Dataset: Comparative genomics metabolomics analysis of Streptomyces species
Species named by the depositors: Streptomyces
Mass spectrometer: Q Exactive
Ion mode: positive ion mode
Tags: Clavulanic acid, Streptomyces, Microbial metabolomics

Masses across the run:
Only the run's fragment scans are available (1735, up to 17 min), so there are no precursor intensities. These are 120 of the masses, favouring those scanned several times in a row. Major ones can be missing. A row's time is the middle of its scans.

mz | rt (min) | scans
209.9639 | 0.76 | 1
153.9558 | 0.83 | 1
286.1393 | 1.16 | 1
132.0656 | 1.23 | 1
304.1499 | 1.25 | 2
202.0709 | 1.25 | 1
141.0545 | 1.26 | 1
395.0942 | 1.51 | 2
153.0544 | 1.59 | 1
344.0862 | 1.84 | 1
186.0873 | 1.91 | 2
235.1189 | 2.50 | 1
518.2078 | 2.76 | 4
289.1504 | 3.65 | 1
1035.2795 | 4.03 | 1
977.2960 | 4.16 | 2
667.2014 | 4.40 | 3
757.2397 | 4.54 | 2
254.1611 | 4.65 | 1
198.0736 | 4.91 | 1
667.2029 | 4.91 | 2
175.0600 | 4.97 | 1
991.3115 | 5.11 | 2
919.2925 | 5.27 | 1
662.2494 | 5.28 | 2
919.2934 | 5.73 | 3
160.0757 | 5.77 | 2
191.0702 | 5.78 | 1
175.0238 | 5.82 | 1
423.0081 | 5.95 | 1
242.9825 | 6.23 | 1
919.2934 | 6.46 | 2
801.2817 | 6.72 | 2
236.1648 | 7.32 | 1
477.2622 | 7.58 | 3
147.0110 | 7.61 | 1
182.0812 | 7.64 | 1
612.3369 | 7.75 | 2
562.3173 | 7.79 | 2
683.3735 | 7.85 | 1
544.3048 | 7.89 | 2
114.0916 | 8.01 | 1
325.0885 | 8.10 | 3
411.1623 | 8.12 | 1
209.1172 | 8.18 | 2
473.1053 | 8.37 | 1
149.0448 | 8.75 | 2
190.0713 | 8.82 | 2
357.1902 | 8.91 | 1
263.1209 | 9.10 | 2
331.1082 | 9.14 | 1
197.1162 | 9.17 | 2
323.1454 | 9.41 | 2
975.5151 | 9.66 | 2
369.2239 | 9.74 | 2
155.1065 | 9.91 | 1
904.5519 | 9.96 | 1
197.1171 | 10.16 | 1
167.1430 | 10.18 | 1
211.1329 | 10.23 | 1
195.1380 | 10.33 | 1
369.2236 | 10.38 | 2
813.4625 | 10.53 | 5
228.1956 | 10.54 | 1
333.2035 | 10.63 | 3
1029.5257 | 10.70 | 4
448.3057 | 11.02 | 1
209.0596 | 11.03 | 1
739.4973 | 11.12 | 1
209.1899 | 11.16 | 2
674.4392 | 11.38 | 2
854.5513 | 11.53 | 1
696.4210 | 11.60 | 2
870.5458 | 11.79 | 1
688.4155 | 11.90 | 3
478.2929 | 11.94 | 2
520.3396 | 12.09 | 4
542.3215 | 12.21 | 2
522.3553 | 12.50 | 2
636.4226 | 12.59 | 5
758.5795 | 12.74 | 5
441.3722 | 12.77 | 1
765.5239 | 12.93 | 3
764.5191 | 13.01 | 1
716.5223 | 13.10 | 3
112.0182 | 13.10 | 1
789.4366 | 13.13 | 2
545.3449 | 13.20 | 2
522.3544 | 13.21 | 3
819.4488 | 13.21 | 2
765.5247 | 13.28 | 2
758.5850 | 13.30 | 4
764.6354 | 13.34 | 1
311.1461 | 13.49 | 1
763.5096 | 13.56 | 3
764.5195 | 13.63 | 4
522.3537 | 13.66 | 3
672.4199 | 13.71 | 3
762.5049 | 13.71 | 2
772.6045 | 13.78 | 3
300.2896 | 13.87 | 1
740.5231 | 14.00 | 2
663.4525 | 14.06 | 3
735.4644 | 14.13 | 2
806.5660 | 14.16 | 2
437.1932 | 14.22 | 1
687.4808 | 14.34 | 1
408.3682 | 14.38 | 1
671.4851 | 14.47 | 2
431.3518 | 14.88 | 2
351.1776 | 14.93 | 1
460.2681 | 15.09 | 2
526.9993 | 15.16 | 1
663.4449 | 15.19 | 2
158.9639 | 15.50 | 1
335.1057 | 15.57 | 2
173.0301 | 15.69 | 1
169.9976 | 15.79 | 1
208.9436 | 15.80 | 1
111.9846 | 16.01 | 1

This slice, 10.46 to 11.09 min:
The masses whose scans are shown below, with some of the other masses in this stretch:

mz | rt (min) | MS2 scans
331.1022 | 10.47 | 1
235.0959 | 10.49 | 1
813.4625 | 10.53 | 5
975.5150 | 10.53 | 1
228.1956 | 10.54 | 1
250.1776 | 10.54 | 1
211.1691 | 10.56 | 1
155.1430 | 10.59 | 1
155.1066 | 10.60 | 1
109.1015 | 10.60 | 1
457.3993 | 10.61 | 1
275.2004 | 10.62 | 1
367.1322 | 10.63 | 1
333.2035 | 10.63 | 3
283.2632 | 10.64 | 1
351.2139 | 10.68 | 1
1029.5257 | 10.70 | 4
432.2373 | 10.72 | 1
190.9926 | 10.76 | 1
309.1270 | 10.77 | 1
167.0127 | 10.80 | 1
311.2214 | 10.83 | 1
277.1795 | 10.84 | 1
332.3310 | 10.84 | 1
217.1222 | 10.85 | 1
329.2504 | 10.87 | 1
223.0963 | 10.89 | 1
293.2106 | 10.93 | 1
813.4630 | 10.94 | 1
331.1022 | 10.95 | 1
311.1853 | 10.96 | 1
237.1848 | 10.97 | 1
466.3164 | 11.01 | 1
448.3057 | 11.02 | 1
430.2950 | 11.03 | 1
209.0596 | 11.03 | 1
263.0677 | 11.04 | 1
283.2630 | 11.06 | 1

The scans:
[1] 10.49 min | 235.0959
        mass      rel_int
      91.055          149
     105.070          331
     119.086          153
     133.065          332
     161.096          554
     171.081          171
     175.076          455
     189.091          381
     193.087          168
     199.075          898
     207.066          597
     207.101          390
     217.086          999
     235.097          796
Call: Ion formula C13H15O4+; adduct and structure open. Estimated probability 0.94.
Peaks: 91.055: C7H7+ (C6H8O4 lost); 105.070: C8H9+ (C5H6O4 lost); 119.086: C9H11+ (C4H4O4 lost); 133.065: C9H9O+ (C4H6O3 lost); 161.096: C11H13O+ (C2H2O3 lost); 171.081: C12H11O+ (CH2O2 + H2O lost); 175.076: C11H11O2+ (C2H4O2 lost); 189.091: C12H13O2+ (CH2O2 lost); 193.087: C11H13O3+ (C2H2O lost); 199.075: C13H11O2+ (2 H2O lost); 207.066: C11H11O4+ (C2H4 lost); 207.101: C12H15O3+ (CO lost); 217.086: C13H13O3+ (H2O lost); 235.097: precursor

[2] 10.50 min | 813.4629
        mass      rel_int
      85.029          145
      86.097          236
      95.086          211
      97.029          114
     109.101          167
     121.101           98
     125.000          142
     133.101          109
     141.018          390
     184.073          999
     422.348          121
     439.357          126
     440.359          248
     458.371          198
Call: Small ions: 133.101 C10H13+, 121.101 C9H13+, 109.101 C8H13+, 97.029 C5H5O2+, 95.086 C7H11+, 86.097 C5H12N+, 85.029 C4H5O2+. No formula scored well. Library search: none.

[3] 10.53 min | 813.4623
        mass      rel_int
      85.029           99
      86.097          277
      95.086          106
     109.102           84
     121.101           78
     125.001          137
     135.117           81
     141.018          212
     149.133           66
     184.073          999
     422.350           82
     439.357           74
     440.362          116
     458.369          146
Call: Small ions: 149.133 C11H17+, 135.117 C10H15+, 121.101 C9H13+, 109.102 C8H13+, 95.086 C7H11+, 86.097 C5H12N+, 85.029 C4H5O2+. No formula scored well. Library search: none.

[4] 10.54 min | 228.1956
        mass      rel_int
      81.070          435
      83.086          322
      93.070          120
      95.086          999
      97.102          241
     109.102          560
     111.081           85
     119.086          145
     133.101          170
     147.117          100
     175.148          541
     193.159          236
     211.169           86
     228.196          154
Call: Ion formula C13H26NO2+; adduct and structure open. Estimated probability 1.00.
Peaks: 81.070: C6H9+ (C7H17NO2 lost); 83.086: C6H11+ (C7H15NO2 lost); 93.070: C7H9+; 95.086: C7H11+ (C6H15NO2 lost); 97.102: C7H13+ (C6H13NO2 lost); 109.102: C8H13+ (C5H13NO2 lost); 111.081: C7H11O+ (C6H15NO lost); 119.086: C9H11+; 133.101: C10H13+; 147.117: C11H15+; 175.148: C13H19+ (2 H2O + NH3 lost); 193.159: C13H21O+ (H2O + NH3 lost); 211.169: C13H23O2+ (NH3 lost); 228.196: precursor

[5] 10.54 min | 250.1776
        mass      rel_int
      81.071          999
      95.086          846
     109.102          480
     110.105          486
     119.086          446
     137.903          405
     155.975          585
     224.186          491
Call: [M+Na]+ of C13H25NO2; a weak lead is 13-aminotridec-8-enoic acid, NCCCCC=CCCCCCCC(=O)O or something close to it. This ion alone may not settle the call. Estimated probability 0.62.
Peaks: 81.071: C6H9+ (C7H16NNaO2 lost); 95.086: C7H11+ (C6H14NNaO2 lost); 109.102: C8H13+ (C5H12NNaO2 lost); 119.086: C9H11+

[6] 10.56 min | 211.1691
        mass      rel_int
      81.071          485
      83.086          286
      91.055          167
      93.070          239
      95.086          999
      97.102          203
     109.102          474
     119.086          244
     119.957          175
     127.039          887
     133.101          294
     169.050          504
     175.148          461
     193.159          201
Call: Ion formula C13H23O2+; adduct and structure open. Estimated probability 0.98.
Candidates for C13H22O2 [M+H]+, with the chance of each: 0.14 1-oxacyclotetradec-10-en-2-one, O=C1CCCCCCCC=CCCCO1; 0.05 13-methyl-1-oxacyclotridec-10-en-2-one, CC1CC=CCCCCCCCC(=O)O1; 0.81 something else
Peaks: 81.071: C6H9+ (C7H14O2 lost); 83.086: C6H11+ (C7H12O2 lost); 91.055: C7H7+; 93.070: C7H9+ (C6H14O2 lost); 95.086: C7H11+ (C6H12O2 lost); 97.102: C7H13+ (C6H10O2 lost); 109.102: C8H13+ (C5H10O2 lost); 133.101: C10H13+; 175.148: C13H19+ (2 H2O lost); 193.159: C13H21O+ (H2O lost)

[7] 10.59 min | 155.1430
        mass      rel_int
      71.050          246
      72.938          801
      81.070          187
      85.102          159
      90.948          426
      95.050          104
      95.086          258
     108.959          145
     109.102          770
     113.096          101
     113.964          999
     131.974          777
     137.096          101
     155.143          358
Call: Likely formula C10H18O ([M+H]+, ion C10H19O+). Much of the strong signal is not assigned to this ion.

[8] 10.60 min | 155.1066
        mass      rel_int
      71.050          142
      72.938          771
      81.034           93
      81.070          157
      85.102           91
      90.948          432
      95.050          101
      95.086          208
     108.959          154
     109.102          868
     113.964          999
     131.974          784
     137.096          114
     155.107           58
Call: Likely formula C9H14O2 ([M+H]+, ion C9H15O2+). Much of the strong signal is not assigned to this ion.

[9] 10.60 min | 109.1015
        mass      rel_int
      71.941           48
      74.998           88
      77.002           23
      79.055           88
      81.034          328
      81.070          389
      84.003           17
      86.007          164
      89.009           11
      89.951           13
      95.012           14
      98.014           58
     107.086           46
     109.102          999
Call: Ion formula C8H13+; adduct and structure open.

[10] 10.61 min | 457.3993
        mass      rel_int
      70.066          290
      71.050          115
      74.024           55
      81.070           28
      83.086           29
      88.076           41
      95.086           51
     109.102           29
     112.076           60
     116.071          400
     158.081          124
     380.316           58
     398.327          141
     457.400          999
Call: Precursor loses C3H9N to 398.327. Tentative formulas, best first: C26H53N2O4+ 0.66. The first would be C26H52N2O4 as [M+H]+. If C26H53N2O4+: peaks explained: 398.327 C23H44NO4+, 380.316 C23H42NO3+, 158.081 C7H12NO3+, 116.071 C5H10NO2+, 112.076 C6H10NO+, 109.102 C8H13+, 95.086 C7H11+, 88.076 C4H10NO+, 83.086 C6H11+, 81.070 C6H9+, 74.024 C2H4NO2+, 71.050 C4H7O+, 70.066 C4H8N+. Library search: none.

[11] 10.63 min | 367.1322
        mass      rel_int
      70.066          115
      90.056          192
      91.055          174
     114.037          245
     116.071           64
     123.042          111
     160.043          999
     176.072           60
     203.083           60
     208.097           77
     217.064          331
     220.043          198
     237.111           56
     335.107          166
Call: [M+H]+ of C17H22N2O5S; a weak lead is COC(=O)C(NC(=O)Cc1ccccc1)C1NC(C(=O)O)C(C)(C)S1 or something close to it. Estimated probability 0.52.
Candidates for C17H22N2O5S [M+H]+, with the chance of each: 0.41 COC(=O)C(NC(=O)Cc1ccccc1)C1NC(C(=O)O)C(C)(C)S1; 0.59 something else
Peaks: 70.066: C4H8N+; 90.056: C3H8NO2+; 91.055: C7H7+; 114.037: C5H8NS+; 116.071: C5H10NO2+; 160.043: C6H10NO2S+; 176.072: C10H10NO2+ (C7H13NO3S lost); 203.083: C11H11N2O2+ (C6H12O3S lost); 208.097: C11H14NO3+ (C6H9NO2S lost); 217.064: C8H13N2O3S+ (C9H10O2 lost); 220.043: C11H10NO2S+ (C6H13NO3 lost); 335.107: C16H19N2O4S+ (CH4O lost)

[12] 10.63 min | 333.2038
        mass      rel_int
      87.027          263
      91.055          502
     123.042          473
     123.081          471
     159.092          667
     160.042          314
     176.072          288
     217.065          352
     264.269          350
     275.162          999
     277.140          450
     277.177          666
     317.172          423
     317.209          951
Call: Small ions: 159.092 C10H11N2+, 123.081 C8H11O+, 91.055 C7H7+. Commonly read as 159.092 (tryptophan immonium), 91.055 (benzyl or tropylium), though other structures fit. No formula scored well. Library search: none.

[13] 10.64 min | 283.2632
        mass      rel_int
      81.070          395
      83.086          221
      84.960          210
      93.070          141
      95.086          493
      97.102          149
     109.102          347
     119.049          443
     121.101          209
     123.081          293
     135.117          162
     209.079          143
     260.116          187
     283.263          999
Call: Likely formula C18H34O2 ([M+H]+, ion C18H35O2+). Estimated probability 0.86.
Peaks: 81.070: C6H9+; 83.086: C6H11+; 93.070: C7H9+; 95.086: C7H11+ (C11H24O2 lost); 97.102: C7H13+ (C11H22O2 lost); 109.102: C8H13+ (C10H22O2 lost); 121.101: C9H13+; 123.081: C8H11O+; 135.117: C10H15+; 283.263: precursor

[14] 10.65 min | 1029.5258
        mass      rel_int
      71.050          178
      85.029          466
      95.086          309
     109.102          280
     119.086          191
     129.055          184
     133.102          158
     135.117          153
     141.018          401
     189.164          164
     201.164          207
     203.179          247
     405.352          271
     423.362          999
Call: Likely Pisumsaponin I, CC1OC(OC2C(OC3C(OC4CCC5(C)C(CCC6(C)C5CC=C5C7CC(C)(C)CC(OC(=O)CC(=O)O)C7(C)CCC56C)C4(C)CO)OC(C(=O)O)C(O)C3O)OC(CO)C(O)C2O)C(O)C(O)C1O or a close isomer (C51H80O21, [M+H]+). Estimated probability 0.81.
Candidates for C51H80O21 [M+H]+, with the chance of each: 0.08 Pisumsaponin I, CC1OC(OC2C(OC3C(OC4CCC5(C)C(CCC6(C)C5CC=C5C7CC(C)(C)CC(OC(=O)CC(=O)O)C7(C)CCC56C)C4(C)CO)OC(C(=O)O)C(O)C3O)OC(CO)C(O)C2O)C(O)C(O)C1O; 0.06 3-(4'O-Malonyl)Rha(1-2)Gal(1-2)GluA-Soyasaponenol B( NMR), CC1OC(OC2C(OC3C(OC4CCC5(C)C(CCC6(C)C5CC=C5C7CC(C)(C)CC(O)C7(C)CCC56C)C4(C)CO)OC(C(=O)O)C(O)C3O)OC(CO)C(O)C2O)C(O)C(O)C1OC(=O)CC(=O)O; 0.86 something else
Peaks: 71.050: C4H7O+; 85.029: C4H5O2+; 95.086: C7H11+; 109.102: C8H13+; 119.086: C9H11+; 129.055: C6H9O3+; 133.102: C10H13+; 135.117: C10H15+; 141.018: C6H5O4+; 189.164: C14H21+; 201.164: C15H21+; 203.179: C15H23+; 405.352: C30H45+; 423.362: C30H47O+

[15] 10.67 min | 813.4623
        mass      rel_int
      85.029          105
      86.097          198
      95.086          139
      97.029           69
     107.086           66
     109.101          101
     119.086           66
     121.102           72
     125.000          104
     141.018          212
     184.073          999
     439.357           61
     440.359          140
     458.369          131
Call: Small ions: 121.102 C9H13+, 119.086 C9H11+, 109.101 C8H13+, 107.086 C8H11+, 97.029 C5H5O2+, 95.086 C7H11+, 86.097 C5H12N+, 85.029 C4H5O2+. No formula scored well. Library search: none.

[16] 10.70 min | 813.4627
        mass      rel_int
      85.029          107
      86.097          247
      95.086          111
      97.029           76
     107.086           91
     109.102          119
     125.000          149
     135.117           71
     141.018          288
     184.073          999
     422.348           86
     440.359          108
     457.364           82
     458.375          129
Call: Small ions: 135.117 C10H15+, 109.102 C8H13+, 107.086 C8H11+, 97.029 C5H5O2+, 95.086 C7H11+, 86.097 C5H12N+, 85.029 C4H5O2+. No formula scored well. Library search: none.

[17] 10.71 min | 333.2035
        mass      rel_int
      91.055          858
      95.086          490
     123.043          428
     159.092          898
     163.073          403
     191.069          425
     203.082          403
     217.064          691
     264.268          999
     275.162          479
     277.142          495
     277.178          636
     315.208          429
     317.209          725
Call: Ion formula C18H30NaO4+; adduct and structure open. This ion alone may not settle the call.

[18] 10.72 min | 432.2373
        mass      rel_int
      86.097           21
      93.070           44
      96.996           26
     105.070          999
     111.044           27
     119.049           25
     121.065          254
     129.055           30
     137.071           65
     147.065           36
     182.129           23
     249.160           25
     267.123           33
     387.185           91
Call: Ion formula probably C24H34NO6+. Estimated probability 0.85.
Peaks: 93.070: C7H9+; 105.070: C8H9+; 121.065: C8H9O+

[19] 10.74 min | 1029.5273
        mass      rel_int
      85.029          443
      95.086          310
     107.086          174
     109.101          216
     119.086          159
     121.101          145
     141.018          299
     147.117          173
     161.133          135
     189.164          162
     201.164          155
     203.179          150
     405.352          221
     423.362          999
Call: Likely Pisumsaponin I, CC1OC(OC2C(OC3C(OC4CCC5(C)C(CCC6(C)C5CC=C5C7CC(C)(C)CC(OC(=O)CC(=O)O)C7(C)CCC56C)C4(C)CO)OC(C(=O)O)C(O)C3O)OC(CO)C(O)C2O)C(O)C(O)C1O or a close isomer (C51H80O21, [M+H]+). Estimated probability 0.81.
Candidates for C51H80O21 [M+H]+, with the chance of each: 0.08 Pisumsaponin I, CC1OC(OC2C(OC3C(OC4CCC5(C)C(CCC6(C)C5CC=C5C7CC(C)(C)CC(OC(=O)CC(=O)O)C7(C)CCC56C)C4(C)CO)OC(C(=O)O)C(O)C3O)OC(CO)C(O)C2O)C(O)C(O)C1O; 0.06 3-(4'O-Malonyl)Rha(1-2)Gal(1-2)GluA-Soyasaponenol B( NMR), CC1OC(OC2C(OC3C(OC4CCC5(C)C(CCC6(C)C5CC=C5C7CC(C)(C)CC(O)C7(C)CCC56C)C4(C)CO)OC(C(=O)O)C(O)C3O)OC(CO)C(O)C2O)C(O)C(O)C1OC(=O)CC(=O)O; 0.86 something else
Peaks: 85.029: C4H5O2+; 95.086: C7H11+; 107.086: C8H11+; 109.101: C8H13+; 119.086: C9H11+; 121.101: C9H13+; 141.018: C6H5O4+; 147.117: C11H15+; 161.133: C12H17+; 189.164: C14H21+; 201.164: C15H21+; 203.179: C15H23+; 423.362: C30H47O+

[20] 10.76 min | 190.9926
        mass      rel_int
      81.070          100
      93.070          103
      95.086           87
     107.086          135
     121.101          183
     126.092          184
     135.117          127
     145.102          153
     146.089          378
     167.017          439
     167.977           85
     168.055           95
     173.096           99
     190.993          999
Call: No formula scored well. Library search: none.

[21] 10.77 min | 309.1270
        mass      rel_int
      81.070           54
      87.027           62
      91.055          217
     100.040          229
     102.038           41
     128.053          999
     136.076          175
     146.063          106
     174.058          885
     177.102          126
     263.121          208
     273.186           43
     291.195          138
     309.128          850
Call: Likely benzylpenilloic acid, CC1(C)SC(CNC(=O)Cc2ccccc2)NC1C(=O)O (C15H20N2O3S, [M+H]+). Estimated probability 0.77.
Candidates for C15H20N2O3S [M+H]+, with the chance of each: 0.77 benzylpenilloic acid, CC1(C)SC(CNC(=O)Cc2ccccc2)NC1C(=O)O; 0.23 something else
Peaks: 81.070: C6H9+; 87.027: C4H7S+; 91.055: C7H7+ benzyl/tropylium; 100.040: C4H6NO2+; 102.038: C4H8NS+; 128.053: C6H10NS+ (C9H11NO3 lost); 136.076: C8H10NO+ from *NC(=O)Cc1ccccc1; 146.063: C6H12NOS+ (C9H9NO2 lost); 174.058: C7H12NO2S+ from *CC1NC(C(=O)O)C(C)(C)S1; 177.102: C10H13N2O+ (C5H8O2S lost); 263.121: C14H19N2OS+ (CH2O2 lost); 309.128: precursor

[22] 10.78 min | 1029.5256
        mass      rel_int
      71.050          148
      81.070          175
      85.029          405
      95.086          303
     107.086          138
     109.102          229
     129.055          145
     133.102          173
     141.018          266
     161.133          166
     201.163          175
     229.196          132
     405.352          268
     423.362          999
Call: Likely Pisumsaponin I, CC1OC(OC2C(OC3C(OC4CCC5(C)C(CCC6(C)C5CC=C5C7CC(C)(C)CC(OC(=O)CC(=O)O)C7(C)CCC56C)C4(C)CO)OC(C(=O)O)C(O)C3O)OC(CO)C(O)C2O)C(O)C(O)C1O or a close isomer (C51H80O21, [M+H]+). Estimated probability 0.81.
Candidates for C51H80O21 [M+H]+, with the chance of each: 0.08 Pisumsaponin I, CC1OC(OC2C(OC3C(OC4CCC5(C)C(CCC6(C)C5CC=C5C7CC(C)(C)CC(OC(=O)CC(=O)O)C7(C)CCC56C)C4(C)CO)OC(C(=O)O)C(O)C3O)OC(CO)C(O)C2O)C(O)C(O)C1O; 0.06 3-(4'O-Malonyl)Rha(1-2)Gal(1-2)GluA-Soyasaponenol B( NMR), CC1OC(OC2C(OC3C(OC4CCC5(C)C(CCC6(C)C5CC=C5C7CC(C)(C)CC(O)C7(C)CCC56C)C4(C)CO)OC(C(=O)O)C(O)C3O)OC(CO)C(O)C2O)C(O)C(O)C1OC(=O)CC(=O)O; 0.86 something else
Peaks: 71.050: C4H7O+; 81.070: C6H9+; 85.029: C4H5O2+; 95.086: C7H11+; 107.086: C8H11+; 109.102: C8H13+; 129.055: C6H9O3+; 133.102: C10H13+; 141.018: C6H5O4+; 161.133: C12H17+; 229.196: C17H25+; 423.362: C30H47O+

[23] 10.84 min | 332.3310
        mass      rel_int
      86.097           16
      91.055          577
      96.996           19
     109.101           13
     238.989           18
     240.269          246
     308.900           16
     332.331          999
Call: Benzyl-dimethyl-tetradecylammonium, CCCCCCCCCCCCCC[N+](C)(C)Cc1ccccc1 or a close isomer (C23H42N, [M]+). Estimated probability 0.93.
Peaks: 91.055: C7H7+; 240.269: C16H34N+ (C7H8 lost); 332.331: precursor

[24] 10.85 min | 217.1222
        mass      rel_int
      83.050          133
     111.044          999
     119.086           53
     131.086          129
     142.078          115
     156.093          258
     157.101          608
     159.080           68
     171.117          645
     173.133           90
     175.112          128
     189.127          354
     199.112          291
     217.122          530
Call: Ion formula C14H17O2+; adduct and structure open. Estimated probability 1.00.
Peaks: 83.050: C5H7O+ (C9H10O lost); 111.044: C6H7O2+ (C8H10 lost); 119.086: C9H11+ (C5H6O2 lost); 131.086: C10H11+ (C4H6O2 lost); 142.078: C11H10+•; 156.093: C12H12+•; 157.101: C12H13+ (C2H4O2 lost); 159.080: C11H11O+ (C3H6O lost); 171.117: C13H15+ (CH2O2 lost); 173.133: C13H17+ (CO2 lost); 175.112: C12H15O+ (C2H2O lost); 189.127: C13H17O+ (CO lost); 199.112: C14H15O+ (H2O lost); 217.122: precursor

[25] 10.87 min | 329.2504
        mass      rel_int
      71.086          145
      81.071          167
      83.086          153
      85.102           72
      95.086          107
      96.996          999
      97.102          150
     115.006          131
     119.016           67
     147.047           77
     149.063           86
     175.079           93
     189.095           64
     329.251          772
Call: Small ions: 97.102 C7H13+, 95.086 C7H11+, 85.102 C6H13+, 83.086 C6H11+, 81.071 C6H9+. No formula scored well. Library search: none.

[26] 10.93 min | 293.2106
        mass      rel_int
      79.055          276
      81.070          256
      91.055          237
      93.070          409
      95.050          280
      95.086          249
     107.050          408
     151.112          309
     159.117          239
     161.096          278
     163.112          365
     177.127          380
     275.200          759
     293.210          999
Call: Precursor loses H2O to 275.200. Small ions: 163.112 C11H15O+, 161.096 C11H13O+, 151.112 C10H15O+, 107.050 C7H7O+, 95.086 C7H11+, 95.050 C6H7O+, 93.070 C7H9+, 91.055 C7H7+, 81.070 C6H9+, 79.055 C6H7+. Commonly read as 91.055 (benzyl or tropylium), though other structures fit. No formula scored well. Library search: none.

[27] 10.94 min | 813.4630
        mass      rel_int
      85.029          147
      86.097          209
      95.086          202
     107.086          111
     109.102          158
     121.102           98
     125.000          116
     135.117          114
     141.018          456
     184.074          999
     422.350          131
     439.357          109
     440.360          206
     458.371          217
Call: Small ions: 135.117 C10H15+, 121.102 C9H13+, 109.102 C8H13+, 107.086 C8H11+, 95.086 C7H11+, 86.097 C5H12N+, 85.029 C4H5O2+. No formula scored well. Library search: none.

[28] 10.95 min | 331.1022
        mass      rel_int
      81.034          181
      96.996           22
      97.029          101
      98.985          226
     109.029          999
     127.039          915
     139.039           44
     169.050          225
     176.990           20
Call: Ion formula C14H19O9+; adduct and structure open. Estimated probability 1.00.
Candidates for C14H20O10 [M+H-H2O]+, with the chance of each: 0.18 CC(=O)OCC1OC(O)C(OC(C)=O)C(OC(C)=O)C1OC(C)=O; 0.82 something else
Peaks: 81.034: C5H5O+; 97.029: C5H5O2+; 109.029: C6H5O2+; 127.039: C6H7O3+; 139.039: C7H7O3+ (C7H12O6 lost); 169.050: C8H9O4+ (C6H10O5 lost)

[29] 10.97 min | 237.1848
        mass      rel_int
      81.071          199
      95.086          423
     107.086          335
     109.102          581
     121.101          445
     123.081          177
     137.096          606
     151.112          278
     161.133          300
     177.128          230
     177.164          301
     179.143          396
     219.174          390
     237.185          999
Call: Ion formula C15H25O2+; adduct and structure open. Estimated probability 1.00.
Peaks: 81.071: C6H9+ (C9H16O2 lost); 95.086: C7H11+ (C8H14O2 lost); 107.086: C8H11+ (C7H14O2 lost); 109.102: C8H13+ (C7H12O2 lost); 121.101: C9H13+ (C6H12O2 lost); 123.081: C8H11O+ (C7H14O lost); 137.096: C9H13O+ (C6H12O lost); 151.112: C10H15O+ (C5H10O lost); 161.133: C12H17+ (C3H8O2 lost); 177.128: C12H17O+ (C3H8O lost); 177.164: C13H21+ (C2H4O2 lost); 179.143: C12H19O+ (C3H6O lost); 219.174: C15H23O+ (H2O lost); 237.185: precursor

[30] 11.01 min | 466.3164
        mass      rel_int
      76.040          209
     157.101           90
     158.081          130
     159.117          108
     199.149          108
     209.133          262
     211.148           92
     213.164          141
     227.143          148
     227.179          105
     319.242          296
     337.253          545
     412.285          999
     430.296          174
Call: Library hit: glycocholic acid; C26H43NO6; [M+H]+; CC(CCC(=O)NCC(=O)O)C1CCC2C3C(O)CC4CC(O)CCC4(C)C3CC(O)C12C.
Peaks: 76.040: C2H6NO2+; 157.101: C12H13+; 158.081: C7H12NO3+ from *C(C)CCC(=O)NCC(=O)O; 159.117: C12H15+; 199.149: C15H19+; 209.133: C16H17+; 211.148: C16H19+; 213.164: C16H21+; 227.143: C16H19O+; 412.285: C23H40O6+•; 430.296: C26H40NO4+ (2 H2O lost)

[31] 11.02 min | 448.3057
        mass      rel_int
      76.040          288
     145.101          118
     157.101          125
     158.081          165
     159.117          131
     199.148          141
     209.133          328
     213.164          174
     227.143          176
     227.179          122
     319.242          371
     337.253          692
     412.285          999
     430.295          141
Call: Elutes with scan 30, and the two masses fit one molecule, C26H43NO6, as [M+H]+ there and [M+H-H2O]+ here. Tentatively glycocholic acid, CC(CCC(=O)NCC(=O)O)C1CCC2C3C(O)CC4CC(O)CCC4(C)C3CC(O)C12C (C26H43NO6, [M+H-H2O]+).

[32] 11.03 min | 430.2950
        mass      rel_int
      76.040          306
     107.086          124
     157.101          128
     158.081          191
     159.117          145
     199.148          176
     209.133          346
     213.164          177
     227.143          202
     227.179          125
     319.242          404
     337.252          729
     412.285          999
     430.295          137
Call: Appears at about the same time as scan 30, and together they fit one molecule, C26H43NO6, as [M+H]+ there and [M+H-2H2O]+ here. So this ion is probably C26H40NO4+.
Peaks: 76.040: C2H6NO2+; 107.086: C8H11+; 157.101: C12H13+; 158.081: C7H12NO3+; 159.117: C12H15+; 199.148: C15H19+; 209.133: C16H17+; 213.164: C16H21+; 227.143: C16H19O+; 430.295: precursor

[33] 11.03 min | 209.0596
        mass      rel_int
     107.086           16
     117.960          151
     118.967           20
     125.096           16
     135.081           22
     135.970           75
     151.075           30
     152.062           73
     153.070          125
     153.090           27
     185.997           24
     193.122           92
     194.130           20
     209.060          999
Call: Ion formula probably C14H9O2+.

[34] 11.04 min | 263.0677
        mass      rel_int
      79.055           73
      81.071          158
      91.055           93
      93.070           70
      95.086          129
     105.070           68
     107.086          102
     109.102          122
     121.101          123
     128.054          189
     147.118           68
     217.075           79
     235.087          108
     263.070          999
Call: Ion formula probably C12H16KO4+. This ion alone may not settle the call. Estimated probability 0.55.
Peaks: 79.055: C6H7+ (C6H9KO4 lost); 81.071: C6H9+ (C6H7KO4 lost); 91.055: C7H7+ (C5H9KO4 lost); 93.070: C7H9+ (C5H7KO4 lost); 95.086: C7H11+ (C5H5KO4 lost); 105.070: C8H9+ (C4H7KO4 lost); 107.086: C8H11+ (C4H5KO4 lost); 109.102: C8H13+ (C4H3KO4 lost); 121.101: C9H13+ (C3H3KO4 lost); 263.070: precursor

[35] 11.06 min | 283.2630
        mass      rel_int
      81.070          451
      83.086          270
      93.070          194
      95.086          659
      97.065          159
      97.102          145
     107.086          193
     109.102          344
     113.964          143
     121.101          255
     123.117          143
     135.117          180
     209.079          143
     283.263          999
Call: Likely formula C18H34O2 ([M+H]+, ion C18H35O2+). Estimated probability 0.82.
Peaks: 81.070: C6H9+; 83.086: C6H11+; 93.070: C7H9+; 95.086: C7H11+ (C11H24O2 lost); 97.065: C6H9O+ (C12H26O lost); 97.102: C7H13+ (C11H22O2 lost); 107.086: C8H11+; 109.102: C8H13+ (C10H22O2 lost); 121.101: C9H13+; 123.117: C9H15+ (C9H20O2 lost); 135.117: C10H15+; 283.263: precursor

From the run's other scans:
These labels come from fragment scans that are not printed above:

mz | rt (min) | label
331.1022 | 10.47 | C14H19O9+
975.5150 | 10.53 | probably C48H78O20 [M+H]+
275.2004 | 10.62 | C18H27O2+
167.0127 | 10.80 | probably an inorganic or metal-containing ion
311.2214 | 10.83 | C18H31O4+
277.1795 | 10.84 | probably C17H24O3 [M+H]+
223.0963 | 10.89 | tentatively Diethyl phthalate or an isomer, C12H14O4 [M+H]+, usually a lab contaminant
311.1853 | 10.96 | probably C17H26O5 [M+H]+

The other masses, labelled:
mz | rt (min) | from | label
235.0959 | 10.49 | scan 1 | C13H15O4+
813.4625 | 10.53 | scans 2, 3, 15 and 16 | no label
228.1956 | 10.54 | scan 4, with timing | probably [M+H]+ of the molecule that gives 250.1776 (tentatively 13-aminotridec-8-enoic acid or an isomer)
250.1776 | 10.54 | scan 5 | tentatively 13-aminotridec-8-enoic acid or an isomer, C13H25NO2 [M+Na]+
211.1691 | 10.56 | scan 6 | C13H23O2+
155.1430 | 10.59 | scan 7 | probably C10H18O [M+H]+ (the spectrum may be mixed)
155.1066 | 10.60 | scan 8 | probably C9H14O2 [M+H]+ (the spectrum may be mixed)
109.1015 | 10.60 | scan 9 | probably C8H13+
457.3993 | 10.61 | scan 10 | no label
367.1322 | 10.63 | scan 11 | tentatively COC(=O)C(NC(=O)Cc1ccccc1)C1NC(C(=O)O)C(C)(C)S1 or an isomer, C17H22N2O5S [M+H]+
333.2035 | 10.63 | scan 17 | probably C18H30NaO4+
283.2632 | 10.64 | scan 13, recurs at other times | probably C18H34O2 [M+H]+ (perhaps background, or a peak's tail)
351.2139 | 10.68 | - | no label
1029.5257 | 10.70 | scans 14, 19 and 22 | likely Pisumsaponin I or an isomer, C51H80O21 [M+H]+
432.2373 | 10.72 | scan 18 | tentatively C24H34NO6+
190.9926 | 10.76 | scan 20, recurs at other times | no label (perhaps background, or a peak's tail)
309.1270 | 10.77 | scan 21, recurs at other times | likely benzylpenilloic acid, C15H20N2O3S [M+H]+ (perhaps background, or a peak's tail)
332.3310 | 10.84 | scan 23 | Benzyl-dimethyl-tetradecylammonium or an isomer, C23H42N [M]+, usually a lab contaminant
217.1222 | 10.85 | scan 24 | C14H17O2+
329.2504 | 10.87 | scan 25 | no label
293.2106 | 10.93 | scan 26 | no label
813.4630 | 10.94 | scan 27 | no label
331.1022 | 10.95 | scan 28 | C14H19O9+
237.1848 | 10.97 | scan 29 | C15H25O2+
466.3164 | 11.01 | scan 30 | putatively glycocholic acid, C26H43NO6 [M+H]+
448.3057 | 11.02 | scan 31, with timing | probably [M+H-H2O]+ of the molecule that gives 466.3164 (putatively glycocholic acid)
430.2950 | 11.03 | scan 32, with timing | probably [M+H-2H2O]+ of the molecule that gives 466.3164 (putatively glycocholic acid)
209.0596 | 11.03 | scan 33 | tentatively C14H9O2+
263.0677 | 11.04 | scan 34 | tentatively C12H16KO4+
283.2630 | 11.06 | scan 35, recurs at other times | probably C18H34O2 [M+H]+ (perhaps background, or a peak's tail)

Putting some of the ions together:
- At 10.54 min, 2 masses probably come from one molecule, tentatively 13-aminotridec-8-enoic acid or an isomer (C13H25NO2): 250.1776 [M+Na]+ and 228.1956 [M+H]+.
- At 11.01 min, 3 masses probably come from one molecule, putatively glycocholic acid (C26H43NO6): 466.3164 [M+H]+, 448.3057 [M+H-H2O]+ and 430.2950 [M+H-2H2O]+.